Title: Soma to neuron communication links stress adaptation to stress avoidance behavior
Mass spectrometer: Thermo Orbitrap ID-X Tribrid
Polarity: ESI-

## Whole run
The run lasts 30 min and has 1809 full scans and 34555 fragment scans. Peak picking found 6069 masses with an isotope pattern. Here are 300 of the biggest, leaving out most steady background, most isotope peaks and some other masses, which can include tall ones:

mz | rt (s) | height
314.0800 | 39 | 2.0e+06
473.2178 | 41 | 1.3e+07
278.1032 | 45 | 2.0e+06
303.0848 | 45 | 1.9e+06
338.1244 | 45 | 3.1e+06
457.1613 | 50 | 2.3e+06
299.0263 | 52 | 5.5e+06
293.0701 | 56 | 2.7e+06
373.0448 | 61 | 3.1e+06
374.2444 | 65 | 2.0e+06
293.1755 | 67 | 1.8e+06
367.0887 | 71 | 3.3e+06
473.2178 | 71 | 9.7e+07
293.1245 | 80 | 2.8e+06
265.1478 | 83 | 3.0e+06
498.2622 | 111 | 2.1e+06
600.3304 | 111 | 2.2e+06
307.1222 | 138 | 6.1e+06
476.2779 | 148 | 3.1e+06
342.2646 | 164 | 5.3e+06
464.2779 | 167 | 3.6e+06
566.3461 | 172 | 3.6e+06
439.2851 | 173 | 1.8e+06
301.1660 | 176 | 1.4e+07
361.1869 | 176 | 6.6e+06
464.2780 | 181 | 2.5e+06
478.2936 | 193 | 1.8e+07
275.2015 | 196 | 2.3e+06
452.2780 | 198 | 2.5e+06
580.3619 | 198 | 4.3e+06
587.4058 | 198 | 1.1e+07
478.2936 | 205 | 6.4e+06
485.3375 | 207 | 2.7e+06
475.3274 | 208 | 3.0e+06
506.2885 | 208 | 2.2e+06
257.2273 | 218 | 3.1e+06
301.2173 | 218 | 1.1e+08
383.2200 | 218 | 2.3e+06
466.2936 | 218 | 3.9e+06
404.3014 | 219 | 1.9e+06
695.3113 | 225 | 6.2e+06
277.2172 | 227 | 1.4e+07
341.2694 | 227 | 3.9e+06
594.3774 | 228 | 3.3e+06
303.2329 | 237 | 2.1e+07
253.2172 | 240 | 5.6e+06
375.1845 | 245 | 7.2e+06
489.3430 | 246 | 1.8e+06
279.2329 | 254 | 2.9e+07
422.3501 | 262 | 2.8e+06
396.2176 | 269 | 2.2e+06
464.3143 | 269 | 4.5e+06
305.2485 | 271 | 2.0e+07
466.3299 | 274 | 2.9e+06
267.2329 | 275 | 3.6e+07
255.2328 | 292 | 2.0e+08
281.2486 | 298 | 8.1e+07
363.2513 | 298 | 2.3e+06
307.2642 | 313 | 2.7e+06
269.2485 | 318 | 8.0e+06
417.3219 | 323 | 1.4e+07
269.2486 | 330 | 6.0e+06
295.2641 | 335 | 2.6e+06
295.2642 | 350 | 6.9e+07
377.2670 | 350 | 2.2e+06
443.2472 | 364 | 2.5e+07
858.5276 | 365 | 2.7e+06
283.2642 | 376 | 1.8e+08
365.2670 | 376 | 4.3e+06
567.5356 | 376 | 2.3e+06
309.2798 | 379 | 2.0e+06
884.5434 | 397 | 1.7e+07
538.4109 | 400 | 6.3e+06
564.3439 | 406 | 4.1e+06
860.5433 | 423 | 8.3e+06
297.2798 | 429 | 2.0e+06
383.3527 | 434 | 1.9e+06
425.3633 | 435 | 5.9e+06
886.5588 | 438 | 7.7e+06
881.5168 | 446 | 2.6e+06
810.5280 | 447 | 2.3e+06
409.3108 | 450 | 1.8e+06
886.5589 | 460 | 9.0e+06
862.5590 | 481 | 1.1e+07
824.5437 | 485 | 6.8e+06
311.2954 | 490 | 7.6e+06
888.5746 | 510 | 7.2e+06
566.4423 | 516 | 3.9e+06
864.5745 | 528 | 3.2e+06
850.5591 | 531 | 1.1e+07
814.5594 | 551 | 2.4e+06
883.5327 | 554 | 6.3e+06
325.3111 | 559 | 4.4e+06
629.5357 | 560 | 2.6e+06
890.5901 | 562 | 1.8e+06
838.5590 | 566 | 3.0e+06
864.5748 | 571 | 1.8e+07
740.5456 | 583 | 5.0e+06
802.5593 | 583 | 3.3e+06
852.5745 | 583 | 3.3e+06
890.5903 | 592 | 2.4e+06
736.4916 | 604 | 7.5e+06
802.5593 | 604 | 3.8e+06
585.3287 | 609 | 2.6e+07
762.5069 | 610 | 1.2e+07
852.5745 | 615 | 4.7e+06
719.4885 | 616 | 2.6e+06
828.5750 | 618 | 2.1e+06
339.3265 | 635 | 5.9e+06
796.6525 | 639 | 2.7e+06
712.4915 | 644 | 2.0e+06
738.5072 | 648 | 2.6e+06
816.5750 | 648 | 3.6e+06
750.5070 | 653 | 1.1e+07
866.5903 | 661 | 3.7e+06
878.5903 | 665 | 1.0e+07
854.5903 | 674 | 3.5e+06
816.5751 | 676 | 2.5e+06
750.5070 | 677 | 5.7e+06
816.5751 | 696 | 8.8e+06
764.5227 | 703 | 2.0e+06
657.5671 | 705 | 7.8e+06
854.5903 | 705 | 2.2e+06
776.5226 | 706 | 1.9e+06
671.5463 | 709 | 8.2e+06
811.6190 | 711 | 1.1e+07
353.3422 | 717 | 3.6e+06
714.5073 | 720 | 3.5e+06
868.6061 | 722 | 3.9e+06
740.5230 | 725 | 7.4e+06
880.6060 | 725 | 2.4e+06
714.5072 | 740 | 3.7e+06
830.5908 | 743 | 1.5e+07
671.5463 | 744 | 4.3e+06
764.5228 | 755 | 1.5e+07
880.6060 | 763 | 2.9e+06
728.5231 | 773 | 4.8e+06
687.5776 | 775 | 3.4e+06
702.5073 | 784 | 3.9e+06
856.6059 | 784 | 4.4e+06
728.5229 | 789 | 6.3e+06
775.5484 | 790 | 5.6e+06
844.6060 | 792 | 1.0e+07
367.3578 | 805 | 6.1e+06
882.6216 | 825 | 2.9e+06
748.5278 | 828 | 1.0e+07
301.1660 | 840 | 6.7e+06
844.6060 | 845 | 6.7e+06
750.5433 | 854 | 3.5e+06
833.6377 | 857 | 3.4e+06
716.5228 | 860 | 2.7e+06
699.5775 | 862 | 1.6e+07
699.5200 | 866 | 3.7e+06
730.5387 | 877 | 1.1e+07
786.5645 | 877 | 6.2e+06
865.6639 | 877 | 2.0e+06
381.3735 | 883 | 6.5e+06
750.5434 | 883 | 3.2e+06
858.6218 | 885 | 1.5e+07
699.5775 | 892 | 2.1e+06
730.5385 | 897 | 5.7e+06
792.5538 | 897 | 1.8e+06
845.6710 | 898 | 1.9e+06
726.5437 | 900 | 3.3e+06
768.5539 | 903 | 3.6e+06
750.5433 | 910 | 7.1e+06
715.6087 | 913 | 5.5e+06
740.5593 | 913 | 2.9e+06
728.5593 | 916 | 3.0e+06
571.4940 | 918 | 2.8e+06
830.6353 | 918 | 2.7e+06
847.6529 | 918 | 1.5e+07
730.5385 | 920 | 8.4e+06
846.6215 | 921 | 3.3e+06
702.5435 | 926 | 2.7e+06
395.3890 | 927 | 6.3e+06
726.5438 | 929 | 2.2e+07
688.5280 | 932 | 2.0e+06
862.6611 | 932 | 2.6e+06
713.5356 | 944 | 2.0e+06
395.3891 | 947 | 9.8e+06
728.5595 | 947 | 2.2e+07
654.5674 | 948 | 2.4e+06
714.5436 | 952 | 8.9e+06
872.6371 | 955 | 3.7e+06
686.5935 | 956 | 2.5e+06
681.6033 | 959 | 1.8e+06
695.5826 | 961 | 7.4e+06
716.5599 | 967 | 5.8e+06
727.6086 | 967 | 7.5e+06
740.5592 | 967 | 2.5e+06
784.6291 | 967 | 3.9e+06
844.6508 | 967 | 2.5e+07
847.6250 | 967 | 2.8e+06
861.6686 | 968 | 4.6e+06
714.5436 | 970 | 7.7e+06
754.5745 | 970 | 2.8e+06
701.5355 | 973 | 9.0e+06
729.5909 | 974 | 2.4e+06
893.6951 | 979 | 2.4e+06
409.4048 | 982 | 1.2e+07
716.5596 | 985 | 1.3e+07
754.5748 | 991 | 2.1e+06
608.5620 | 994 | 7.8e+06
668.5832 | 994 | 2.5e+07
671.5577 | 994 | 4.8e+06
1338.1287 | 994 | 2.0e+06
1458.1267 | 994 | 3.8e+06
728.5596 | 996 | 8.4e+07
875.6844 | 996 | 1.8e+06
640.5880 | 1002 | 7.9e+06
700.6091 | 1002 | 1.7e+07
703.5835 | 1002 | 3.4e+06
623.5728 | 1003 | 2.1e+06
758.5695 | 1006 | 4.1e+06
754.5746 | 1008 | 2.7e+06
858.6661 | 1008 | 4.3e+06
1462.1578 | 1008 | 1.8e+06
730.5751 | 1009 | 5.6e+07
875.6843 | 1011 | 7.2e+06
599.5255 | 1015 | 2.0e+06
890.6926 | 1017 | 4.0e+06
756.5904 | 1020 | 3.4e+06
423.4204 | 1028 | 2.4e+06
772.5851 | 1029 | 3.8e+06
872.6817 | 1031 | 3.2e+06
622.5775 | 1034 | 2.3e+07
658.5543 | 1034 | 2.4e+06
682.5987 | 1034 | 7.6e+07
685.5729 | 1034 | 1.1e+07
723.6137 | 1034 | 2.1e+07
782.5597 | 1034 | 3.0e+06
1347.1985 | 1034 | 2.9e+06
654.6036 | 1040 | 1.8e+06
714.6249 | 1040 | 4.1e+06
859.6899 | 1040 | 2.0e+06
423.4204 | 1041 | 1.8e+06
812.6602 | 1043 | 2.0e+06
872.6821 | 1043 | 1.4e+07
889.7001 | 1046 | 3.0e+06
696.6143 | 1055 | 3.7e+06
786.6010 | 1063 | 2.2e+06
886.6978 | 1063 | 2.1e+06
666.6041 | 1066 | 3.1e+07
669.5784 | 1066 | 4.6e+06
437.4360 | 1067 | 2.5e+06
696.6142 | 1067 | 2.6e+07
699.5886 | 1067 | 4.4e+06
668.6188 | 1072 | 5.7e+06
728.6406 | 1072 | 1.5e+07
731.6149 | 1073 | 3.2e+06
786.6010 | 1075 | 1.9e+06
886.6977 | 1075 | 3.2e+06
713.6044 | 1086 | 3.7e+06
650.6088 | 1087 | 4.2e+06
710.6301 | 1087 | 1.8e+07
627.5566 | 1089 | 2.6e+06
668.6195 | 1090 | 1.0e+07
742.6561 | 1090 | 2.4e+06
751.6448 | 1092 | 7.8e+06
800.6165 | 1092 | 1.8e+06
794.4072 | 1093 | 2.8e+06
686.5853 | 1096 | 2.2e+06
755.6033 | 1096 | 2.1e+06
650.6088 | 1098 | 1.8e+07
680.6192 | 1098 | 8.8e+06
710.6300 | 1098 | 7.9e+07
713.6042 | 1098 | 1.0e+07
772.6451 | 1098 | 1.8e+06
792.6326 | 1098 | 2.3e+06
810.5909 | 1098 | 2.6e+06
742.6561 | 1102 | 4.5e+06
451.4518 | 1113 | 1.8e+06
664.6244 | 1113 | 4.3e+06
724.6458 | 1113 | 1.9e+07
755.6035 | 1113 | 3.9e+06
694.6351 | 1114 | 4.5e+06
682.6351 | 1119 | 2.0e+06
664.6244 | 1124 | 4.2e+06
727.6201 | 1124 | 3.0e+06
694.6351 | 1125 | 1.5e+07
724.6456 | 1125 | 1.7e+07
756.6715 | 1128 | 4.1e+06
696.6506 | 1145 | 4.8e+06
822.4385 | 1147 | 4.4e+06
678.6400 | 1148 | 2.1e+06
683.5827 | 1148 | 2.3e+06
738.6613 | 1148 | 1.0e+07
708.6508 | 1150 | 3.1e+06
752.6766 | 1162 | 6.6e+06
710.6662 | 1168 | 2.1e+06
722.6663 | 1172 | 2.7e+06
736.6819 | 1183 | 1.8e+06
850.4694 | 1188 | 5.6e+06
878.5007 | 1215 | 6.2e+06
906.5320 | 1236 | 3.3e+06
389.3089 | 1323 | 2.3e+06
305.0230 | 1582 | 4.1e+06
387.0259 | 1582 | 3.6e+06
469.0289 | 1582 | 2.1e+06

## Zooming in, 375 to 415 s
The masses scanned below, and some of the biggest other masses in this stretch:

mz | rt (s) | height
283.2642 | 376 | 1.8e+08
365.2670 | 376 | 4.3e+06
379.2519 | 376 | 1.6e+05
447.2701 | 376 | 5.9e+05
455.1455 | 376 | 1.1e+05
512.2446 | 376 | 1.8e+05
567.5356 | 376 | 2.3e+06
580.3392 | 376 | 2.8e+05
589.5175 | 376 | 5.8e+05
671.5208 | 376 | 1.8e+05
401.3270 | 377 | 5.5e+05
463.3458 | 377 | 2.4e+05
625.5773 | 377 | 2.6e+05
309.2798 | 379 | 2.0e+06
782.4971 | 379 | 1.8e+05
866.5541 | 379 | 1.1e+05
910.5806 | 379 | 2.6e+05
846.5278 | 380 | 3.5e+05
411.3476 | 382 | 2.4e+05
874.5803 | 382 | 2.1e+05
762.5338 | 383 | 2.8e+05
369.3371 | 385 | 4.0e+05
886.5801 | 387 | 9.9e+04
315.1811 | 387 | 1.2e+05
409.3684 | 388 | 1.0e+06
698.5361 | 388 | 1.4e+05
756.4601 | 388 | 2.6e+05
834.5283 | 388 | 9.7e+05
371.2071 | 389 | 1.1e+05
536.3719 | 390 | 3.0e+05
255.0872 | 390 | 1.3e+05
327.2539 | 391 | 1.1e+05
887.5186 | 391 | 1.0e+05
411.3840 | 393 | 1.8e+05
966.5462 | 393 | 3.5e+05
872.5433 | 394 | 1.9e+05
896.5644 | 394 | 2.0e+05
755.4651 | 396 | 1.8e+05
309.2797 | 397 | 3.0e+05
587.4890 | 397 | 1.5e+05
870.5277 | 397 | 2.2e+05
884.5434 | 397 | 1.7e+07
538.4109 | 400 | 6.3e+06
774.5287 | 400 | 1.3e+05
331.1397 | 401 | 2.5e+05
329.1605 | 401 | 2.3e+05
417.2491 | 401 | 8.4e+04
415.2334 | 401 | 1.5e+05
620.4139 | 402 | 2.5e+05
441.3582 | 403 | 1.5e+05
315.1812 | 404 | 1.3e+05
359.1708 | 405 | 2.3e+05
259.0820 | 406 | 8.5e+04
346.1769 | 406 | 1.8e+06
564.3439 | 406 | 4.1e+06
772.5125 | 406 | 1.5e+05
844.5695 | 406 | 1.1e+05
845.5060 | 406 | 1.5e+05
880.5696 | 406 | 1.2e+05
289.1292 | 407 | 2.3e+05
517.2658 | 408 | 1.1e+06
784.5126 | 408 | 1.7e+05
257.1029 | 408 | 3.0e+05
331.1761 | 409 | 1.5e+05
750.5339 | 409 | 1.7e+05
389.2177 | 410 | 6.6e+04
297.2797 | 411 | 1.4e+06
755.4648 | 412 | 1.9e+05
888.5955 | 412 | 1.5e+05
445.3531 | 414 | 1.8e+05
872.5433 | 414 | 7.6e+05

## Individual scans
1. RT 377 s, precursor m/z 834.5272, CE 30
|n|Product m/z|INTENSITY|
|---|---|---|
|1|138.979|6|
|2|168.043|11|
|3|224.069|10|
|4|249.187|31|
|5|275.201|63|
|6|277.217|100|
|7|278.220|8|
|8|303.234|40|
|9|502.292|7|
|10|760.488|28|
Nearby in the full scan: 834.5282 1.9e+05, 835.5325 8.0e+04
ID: [M+CH3COO]- of PC 36:7, C44H74NO8P (rule-based lipid annotation).
Peak formulas, by exact mass: 168.043 C4H11NO4P-; 224.069 C7H15NO5P-; 275.201 C18H27O2-; 277.217 C18H29O2-

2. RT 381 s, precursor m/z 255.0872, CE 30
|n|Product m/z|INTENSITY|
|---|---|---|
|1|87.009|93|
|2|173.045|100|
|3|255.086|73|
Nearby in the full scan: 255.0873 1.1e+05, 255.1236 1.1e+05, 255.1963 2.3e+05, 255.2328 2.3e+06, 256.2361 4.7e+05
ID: Ion formula C12H15O6-; adduct and structure open.
Peak formulas, by exact mass: 87.009 C3H3O3-; 173.045 C7H9O5-; 255.086 precursor

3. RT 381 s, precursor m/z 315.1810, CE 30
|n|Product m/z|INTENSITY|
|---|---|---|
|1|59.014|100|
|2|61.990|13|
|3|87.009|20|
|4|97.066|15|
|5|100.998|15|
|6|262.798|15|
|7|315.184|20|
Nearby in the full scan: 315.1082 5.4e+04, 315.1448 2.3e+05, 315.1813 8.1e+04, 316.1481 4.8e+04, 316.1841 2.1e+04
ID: Ion formula C16H27O6-; adduct and structure open.
Peak formulas, by exact mass: 59.014 C2H3O2-; 87.009 C3H3O3-; 97.066 C6H9O-; 315.184 precursor

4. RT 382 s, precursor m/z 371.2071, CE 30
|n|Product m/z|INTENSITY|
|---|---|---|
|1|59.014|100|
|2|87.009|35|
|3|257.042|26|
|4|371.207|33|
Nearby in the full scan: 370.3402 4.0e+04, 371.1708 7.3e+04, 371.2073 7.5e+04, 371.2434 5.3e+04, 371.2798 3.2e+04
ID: Ion formula C19H31O7-; adduct and structure open.
Peak formulas, by exact mass: 59.014 C2H3O2-; 87.009 C3H3O3-; 371.207 precursor

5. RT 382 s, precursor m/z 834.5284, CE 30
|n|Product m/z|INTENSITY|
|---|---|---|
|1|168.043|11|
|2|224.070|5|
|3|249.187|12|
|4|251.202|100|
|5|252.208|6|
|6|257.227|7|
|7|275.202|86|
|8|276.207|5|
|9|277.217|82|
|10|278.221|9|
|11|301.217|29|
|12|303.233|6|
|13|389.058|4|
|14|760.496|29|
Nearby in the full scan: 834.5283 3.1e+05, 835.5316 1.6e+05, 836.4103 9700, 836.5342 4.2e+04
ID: Lipid: PC 36:7 (C44H74NO8P, [M+CH3COO]-).
Peak formulas, by exact mass: 168.043 C4H11NO4P-; 251.202 C16H27O2-; 257.227 C19H29-; 275.202 C18H27O2-; 277.217 C18H29O2-; 301.217 C20H29O2-; 303.233 C20H31O2-; 389.058 C22H14O5P-

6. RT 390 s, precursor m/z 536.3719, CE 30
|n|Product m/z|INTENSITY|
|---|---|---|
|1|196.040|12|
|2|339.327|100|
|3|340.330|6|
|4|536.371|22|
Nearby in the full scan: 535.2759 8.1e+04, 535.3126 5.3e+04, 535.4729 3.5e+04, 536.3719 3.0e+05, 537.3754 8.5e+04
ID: A weak lead: LPE 22:0, C27H56NO7P, [M-H]-.
Peak formulas, by exact mass: 339.327 C22H43O2-; 536.371 precursor

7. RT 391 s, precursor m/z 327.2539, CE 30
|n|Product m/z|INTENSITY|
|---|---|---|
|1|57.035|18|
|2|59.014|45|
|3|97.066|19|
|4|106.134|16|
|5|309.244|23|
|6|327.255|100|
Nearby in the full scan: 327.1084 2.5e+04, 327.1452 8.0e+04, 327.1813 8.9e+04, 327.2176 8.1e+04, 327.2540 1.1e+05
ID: Ion formula C19H35O4-; adduct and structure open.
Peak formulas, by exact mass: 57.035 C3H5O-; 59.014 C2H3O2-; 97.066 C6H9O-; 309.244 C19H33O3-; 327.255 precursor

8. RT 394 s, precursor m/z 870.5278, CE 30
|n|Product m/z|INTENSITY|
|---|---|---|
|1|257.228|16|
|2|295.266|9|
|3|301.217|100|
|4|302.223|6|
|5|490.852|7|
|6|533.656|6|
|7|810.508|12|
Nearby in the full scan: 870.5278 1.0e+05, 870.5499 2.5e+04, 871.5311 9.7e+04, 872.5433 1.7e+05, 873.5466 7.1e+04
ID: Level 3: PC 20:5_20:5 | C48H76NO8P | [M+HCOO]-.
Peak formulas, by exact mass: 257.228 C19H29-; 301.217 C20H29O2-; 810.508 C47H73NO8P-

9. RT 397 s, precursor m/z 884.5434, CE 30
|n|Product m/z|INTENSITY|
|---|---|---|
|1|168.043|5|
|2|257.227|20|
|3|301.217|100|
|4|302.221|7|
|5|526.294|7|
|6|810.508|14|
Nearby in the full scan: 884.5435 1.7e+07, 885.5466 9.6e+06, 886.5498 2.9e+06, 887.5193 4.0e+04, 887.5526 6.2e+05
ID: phosphatidylcholine; PC 20:5_20:5; C48H76NO8P; [M+CH3COO]-.
Peak formulas, by exact mass: 168.043 C4H11NO4P-; 257.227 C19H29-; 301.217 C20H29O2-; 526.294 C27H45NO7P-; 810.508 C47H73NO8P-

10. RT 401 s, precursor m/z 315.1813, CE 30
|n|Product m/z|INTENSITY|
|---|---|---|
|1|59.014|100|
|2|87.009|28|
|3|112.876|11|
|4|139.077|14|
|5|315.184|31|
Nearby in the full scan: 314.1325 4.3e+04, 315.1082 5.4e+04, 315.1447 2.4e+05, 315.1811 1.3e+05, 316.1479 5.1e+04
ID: Ion formula C16H27O6-; adduct and structure open.
Peak formulas, by exact mass: 59.014 C2H3O2-; 87.009 C3H3O3-; 139.077 C8H11O2-; 315.184 precursor

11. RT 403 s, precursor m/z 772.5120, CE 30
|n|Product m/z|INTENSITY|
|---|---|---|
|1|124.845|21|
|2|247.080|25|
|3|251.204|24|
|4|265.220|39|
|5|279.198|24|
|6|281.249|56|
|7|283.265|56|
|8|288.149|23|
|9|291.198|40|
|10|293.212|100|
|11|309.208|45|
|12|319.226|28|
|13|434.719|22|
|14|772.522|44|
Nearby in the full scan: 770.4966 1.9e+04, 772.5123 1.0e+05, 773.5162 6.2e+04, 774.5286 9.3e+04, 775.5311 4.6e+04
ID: Probably PE 36:3;O2, C41H76NO10P, as [M-H]-.
Peak formulas, by exact mass: 281.249 C18H33O2-; 283.265 C18H35O2-; 291.198 C21H25N-•; 293.212 C18H29O3-; 772.522 precursor

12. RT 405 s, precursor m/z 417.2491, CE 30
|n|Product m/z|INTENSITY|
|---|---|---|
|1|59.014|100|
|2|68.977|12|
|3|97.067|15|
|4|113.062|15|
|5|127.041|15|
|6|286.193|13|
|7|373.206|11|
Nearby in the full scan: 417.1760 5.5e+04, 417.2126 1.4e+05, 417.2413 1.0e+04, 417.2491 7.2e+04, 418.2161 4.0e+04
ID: Ion formula C21H37O8-; adduct and structure open.
Peak formulas, by exact mass: 59.014 C2H3O2-; 97.067 C6H9O-; 113.062 C6H9O2-; 127.041 C6H7O3-; 286.193 C19H26O2-•

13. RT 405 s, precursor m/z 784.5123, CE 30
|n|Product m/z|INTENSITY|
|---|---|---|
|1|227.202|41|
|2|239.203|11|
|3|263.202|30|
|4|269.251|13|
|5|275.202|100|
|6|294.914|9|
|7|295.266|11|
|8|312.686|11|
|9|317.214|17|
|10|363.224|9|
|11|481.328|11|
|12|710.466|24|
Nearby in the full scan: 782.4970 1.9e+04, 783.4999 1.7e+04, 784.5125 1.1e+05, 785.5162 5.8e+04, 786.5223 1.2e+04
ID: C42H75NO10P-; most likely C40H72NO8P as [M+CH3COO]-. No structure assigned. Likely class: Glycerophospholipids.
Peak formulas, by exact mass: 227.202 C14H27O2-; 263.202 C17H27O2-; 275.202 C18H27O2-; 317.214 C23H27N-•

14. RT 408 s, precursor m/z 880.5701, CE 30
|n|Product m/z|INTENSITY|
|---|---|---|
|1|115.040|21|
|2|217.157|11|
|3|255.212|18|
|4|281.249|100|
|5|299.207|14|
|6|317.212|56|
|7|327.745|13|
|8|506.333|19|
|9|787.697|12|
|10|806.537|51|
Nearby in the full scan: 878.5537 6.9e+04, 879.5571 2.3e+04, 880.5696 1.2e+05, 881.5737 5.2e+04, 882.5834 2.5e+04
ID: C48H83NO11P-; most likely C46H80NO9P as [M+CH3COO]-. No structure assigned. Likely class: Glycerophospholipids.
Peak formulas, by exact mass: 115.040 C5H7O3-; 255.212 C19H27-; 281.249 C18H33O2-; 317.212 C20H29O3-

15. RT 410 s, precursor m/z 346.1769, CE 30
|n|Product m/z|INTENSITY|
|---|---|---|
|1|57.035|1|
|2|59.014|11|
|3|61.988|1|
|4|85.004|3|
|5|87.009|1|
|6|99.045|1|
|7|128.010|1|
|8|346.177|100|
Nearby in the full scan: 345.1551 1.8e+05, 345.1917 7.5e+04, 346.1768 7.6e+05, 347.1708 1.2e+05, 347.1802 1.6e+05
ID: Ion formula probably C18H24N3O4-.
Structure candidates for C18H25N3O4 [M-H]-, most likely first: CC(C)(C)c1cc(Cn2c(=O)[nH]c(=O)[nH]c2=O)cc(C(C)(C)C)c1O, p=0.28; CC(C)(C)C(c1ccc(O)cc1)(n1c(=O)[nH]c(=O)[nH]c1=O)C(C)(C)C, p=0.05; CC(C)(C)c1cc(C(O)n2c(=O)[nH]c(=O)[nH]c2=O)cc(C(C)(C)C)c1, p=0.03; other, p=0.64
Peak formulas, by exact mass: 57.035 C3H5O-; 59.014 C2H3O2-; 85.004 C2HN2O2-; 87.009 C3H3O3-; 99.045 C5H7O2-; 128.010 C3H2N3O3-; 346.177 precursor

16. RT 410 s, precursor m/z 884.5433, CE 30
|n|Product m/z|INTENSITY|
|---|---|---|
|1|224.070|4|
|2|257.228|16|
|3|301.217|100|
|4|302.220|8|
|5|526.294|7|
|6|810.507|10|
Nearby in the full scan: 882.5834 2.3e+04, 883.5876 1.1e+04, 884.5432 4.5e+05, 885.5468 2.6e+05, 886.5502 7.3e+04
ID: Level 3: PC 20:5_20:5 | C48H76NO8P | [M+CH3COO]-.
Peak formulas, by exact mass: 224.070 C7H15NO5P-; 257.228 C19H29-; 301.217 C20H29O2-; 526.294 C27H45NO7P-; 810.507 C47H73NO8P-

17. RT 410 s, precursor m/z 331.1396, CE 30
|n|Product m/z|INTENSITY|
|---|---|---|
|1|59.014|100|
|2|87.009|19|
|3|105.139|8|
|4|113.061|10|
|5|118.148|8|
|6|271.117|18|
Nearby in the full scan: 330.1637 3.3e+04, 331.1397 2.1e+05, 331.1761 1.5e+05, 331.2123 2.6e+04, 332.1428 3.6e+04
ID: Ion formula C15H23O8-; adduct and structure open.
Peak formulas, by exact mass: 59.014 C2H3O2-; 87.009 C3H3O3-; 113.061 C6H9O2-

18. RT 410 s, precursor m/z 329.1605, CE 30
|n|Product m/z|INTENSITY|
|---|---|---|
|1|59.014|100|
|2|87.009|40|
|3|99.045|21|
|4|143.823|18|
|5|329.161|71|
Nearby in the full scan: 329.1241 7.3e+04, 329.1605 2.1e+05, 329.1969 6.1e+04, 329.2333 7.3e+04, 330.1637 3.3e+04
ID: Ion formula C16H25O7-; adduct and structure open.
Peak formulas, by exact mass: 59.014 C2H3O2-; 87.009 C3H3O3-; 99.045 C5H7O2-; 329.161 precursor

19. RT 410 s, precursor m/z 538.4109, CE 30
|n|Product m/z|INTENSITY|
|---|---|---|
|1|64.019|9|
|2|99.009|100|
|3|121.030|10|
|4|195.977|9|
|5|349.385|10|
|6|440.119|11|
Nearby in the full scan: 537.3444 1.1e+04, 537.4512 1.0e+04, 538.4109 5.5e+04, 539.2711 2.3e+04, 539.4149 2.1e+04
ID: Ranked ion formulas (unconfirmed): C31H56NO6-, score 0.84. If C31H56NO6-: assigned product ions: 349.385 C25H49-, 121.030 C7H5O2-, 99.009 C4H3O3-, 64.019 C4H2N-. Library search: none.

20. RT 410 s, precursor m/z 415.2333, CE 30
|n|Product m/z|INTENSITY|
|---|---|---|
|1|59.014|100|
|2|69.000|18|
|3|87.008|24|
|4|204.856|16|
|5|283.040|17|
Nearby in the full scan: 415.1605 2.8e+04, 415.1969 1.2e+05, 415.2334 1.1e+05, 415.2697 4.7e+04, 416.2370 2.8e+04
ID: Ion formula C21H35O8-; adduct and structure open.
Peak formulas, by exact mass: 59.014 C2H3O2-; 87.008 C3H3O3-

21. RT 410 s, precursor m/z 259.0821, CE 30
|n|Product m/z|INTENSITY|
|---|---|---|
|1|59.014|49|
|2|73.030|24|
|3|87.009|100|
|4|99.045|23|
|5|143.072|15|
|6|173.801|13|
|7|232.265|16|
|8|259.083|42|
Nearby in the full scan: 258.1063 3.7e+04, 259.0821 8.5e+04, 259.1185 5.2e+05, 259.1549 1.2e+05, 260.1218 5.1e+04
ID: Ion formula C11H15O7-; adduct and structure open.
Peak formulas, by exact mass: 59.014 C2H3O2-; 73.030 C3H5O2-; 87.009 C3H3O3-; 99.045 C5H7O2-; 143.072 C7H11O3-; 259.083 precursor

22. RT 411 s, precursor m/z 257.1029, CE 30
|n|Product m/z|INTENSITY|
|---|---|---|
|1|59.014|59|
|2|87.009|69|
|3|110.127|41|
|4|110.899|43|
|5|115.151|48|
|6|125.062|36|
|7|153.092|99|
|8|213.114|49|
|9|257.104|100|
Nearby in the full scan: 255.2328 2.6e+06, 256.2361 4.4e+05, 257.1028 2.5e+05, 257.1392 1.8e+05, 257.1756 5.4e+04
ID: Ion formula C12H17O6-; adduct and structure open.
Peak formulas, by exact mass: 59.014 C2H3O2-; 87.009 C3H3O3-; 125.062 C7H9O2-; 153.092 C9H13O2-; 257.104 precursor

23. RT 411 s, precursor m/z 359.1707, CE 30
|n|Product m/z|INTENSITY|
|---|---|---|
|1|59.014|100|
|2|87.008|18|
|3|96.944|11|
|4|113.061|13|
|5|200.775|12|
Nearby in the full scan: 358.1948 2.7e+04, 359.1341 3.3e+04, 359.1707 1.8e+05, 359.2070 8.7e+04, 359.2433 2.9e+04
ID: Ion formula probably C17H27O8-.
Peak formulas, by exact mass: 59.014 C2H3O2-; 87.008 C3H3O3-; 113.061 C6H9O2-

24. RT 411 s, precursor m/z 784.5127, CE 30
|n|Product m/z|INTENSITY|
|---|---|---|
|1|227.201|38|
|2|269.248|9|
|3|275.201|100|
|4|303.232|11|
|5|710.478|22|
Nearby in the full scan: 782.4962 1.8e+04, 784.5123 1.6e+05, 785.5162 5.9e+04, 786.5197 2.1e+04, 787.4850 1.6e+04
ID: The fragments point to phosphatidylcholine: PC 14:0_18:4, C40H72NO8P, [M+CH3COO]-.
Peak formulas, by exact mass: 227.201 C14H27O2-; 269.248 C17H33O2-; 275.201 C18H27O2-; 303.232 C20H31O2-; 710.478 C39H69NO8P-

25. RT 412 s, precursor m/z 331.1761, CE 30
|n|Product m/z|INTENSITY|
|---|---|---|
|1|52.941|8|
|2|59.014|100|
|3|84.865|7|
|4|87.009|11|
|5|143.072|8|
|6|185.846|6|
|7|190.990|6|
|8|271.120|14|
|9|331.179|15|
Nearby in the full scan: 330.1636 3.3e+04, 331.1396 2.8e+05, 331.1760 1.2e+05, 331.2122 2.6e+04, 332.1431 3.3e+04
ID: Ion formula C16H27O7-; adduct and structure open.
Peak formulas, by exact mass: 59.014 C2H3O2-; 87.009 C3H3O3-; 143.072 C7H11O3-; 331.179 precursor

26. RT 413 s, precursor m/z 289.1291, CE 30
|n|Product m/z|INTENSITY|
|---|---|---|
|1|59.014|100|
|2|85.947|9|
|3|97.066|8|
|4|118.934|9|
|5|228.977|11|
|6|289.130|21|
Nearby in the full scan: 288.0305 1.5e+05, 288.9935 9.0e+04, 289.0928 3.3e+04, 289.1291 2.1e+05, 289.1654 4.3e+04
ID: Ion formula C13H21O7-; adduct and structure open.
Peak formulas, by exact mass: 59.014 C2H3O2-; 97.066 C6H9O-; 289.130 precursor

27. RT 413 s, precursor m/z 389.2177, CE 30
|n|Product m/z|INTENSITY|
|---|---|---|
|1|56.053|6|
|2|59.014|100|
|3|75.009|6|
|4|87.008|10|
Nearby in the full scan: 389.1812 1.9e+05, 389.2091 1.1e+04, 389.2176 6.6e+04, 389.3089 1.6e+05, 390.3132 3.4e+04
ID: Ion formula C19H33O8-; adduct and structure open.
Peak formulas, by exact mass: 59.014 C2H3O2-; 75.009 C2H3O3-; 87.008 C3H3O3-

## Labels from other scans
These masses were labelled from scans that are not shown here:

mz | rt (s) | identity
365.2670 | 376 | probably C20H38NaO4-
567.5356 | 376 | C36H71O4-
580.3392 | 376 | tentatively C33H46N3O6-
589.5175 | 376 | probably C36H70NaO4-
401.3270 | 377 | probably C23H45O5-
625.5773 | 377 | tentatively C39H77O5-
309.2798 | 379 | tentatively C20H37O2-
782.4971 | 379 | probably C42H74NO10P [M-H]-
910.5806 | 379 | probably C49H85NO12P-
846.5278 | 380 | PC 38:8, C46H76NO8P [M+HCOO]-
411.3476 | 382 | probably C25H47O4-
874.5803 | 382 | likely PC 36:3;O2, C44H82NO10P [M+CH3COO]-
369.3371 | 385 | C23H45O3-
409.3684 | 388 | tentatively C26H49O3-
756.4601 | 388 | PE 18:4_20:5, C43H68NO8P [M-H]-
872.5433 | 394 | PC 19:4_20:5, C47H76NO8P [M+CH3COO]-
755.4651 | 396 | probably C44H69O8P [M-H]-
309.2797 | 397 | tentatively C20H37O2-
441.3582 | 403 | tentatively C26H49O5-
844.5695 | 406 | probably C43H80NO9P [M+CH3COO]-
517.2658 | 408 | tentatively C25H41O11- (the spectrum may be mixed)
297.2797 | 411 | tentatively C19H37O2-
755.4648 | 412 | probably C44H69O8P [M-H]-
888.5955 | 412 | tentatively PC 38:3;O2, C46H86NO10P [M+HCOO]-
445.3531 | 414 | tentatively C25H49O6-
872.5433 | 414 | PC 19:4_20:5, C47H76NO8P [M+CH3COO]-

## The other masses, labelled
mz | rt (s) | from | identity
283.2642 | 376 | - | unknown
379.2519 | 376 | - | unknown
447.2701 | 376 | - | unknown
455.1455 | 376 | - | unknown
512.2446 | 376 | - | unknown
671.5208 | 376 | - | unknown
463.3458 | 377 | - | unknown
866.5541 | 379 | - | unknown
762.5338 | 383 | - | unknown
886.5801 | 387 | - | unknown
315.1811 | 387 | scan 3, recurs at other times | C16H27O6- (perhaps background, or a peak's tail)
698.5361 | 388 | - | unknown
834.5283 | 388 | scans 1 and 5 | PC 36:7, C44H74NO8P [M+CH3COO]-
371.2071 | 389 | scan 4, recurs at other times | C19H31O7- (perhaps background, or a peak's tail)
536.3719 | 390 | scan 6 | tentatively LPE 22:0, C27H56NO7P [M-H]-
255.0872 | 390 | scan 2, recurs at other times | C12H15O6- (perhaps background, or a peak's tail)
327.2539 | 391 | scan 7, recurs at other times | C19H35O4- (perhaps background, or a peak's tail)
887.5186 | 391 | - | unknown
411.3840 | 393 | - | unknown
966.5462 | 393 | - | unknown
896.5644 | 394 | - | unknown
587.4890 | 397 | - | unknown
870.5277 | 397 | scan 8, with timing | probably [M+HCOO]- of the molecule that gives 884.5434 (PC 20:5_20:5)
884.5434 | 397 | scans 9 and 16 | PC 20:5_20:5, C48H76NO8P [M+CH3COO]-
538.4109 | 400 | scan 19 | unknown
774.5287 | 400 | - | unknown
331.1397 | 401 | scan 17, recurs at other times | C15H23O8- (perhaps background, or a peak's tail)
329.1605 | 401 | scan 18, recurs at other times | C16H25O7- (perhaps background, or a peak's tail)
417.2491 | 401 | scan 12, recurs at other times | C21H37O8- (perhaps background, or a peak's tail)
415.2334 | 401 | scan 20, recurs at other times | C21H35O8- (perhaps background, or a peak's tail)
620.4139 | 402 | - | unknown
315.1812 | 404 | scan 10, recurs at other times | C16H27O6- (perhaps background, or a peak's tail)
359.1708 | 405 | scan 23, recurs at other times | tentatively C17H27O8- (perhaps background, or a peak's tail)
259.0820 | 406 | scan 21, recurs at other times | C11H15O7- (perhaps background, or a peak's tail)
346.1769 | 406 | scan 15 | tentatively C18H24N3O4-
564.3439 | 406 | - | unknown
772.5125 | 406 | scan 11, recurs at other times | likely PE 36:3;O2, C41H76NO10P [M-H]- (perhaps background, or a peak's tail)
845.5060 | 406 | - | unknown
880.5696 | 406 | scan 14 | probably C46H80NO9P [M+CH3COO]-
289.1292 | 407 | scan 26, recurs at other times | C13H21O7- (perhaps background, or a peak's tail)
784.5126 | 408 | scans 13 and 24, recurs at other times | PC 14:0_18:4, C40H72NO8P [M+CH3COO]- (perhaps background, or a peak's tail)
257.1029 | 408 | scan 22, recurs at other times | C12H17O6- (perhaps background, or a peak's tail)
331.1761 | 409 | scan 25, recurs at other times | C16H27O7- (perhaps background, or a peak's tail)
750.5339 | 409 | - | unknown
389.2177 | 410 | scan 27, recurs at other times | C19H33O8- (perhaps background, or a peak's tail)

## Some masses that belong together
- At 397 s, 2 masses probably come from one molecule, PC 20:5_20:5 (C48H76NO8P): 884.5434 [M+CH3COO]- and 870.5277 [M+HCOO]-.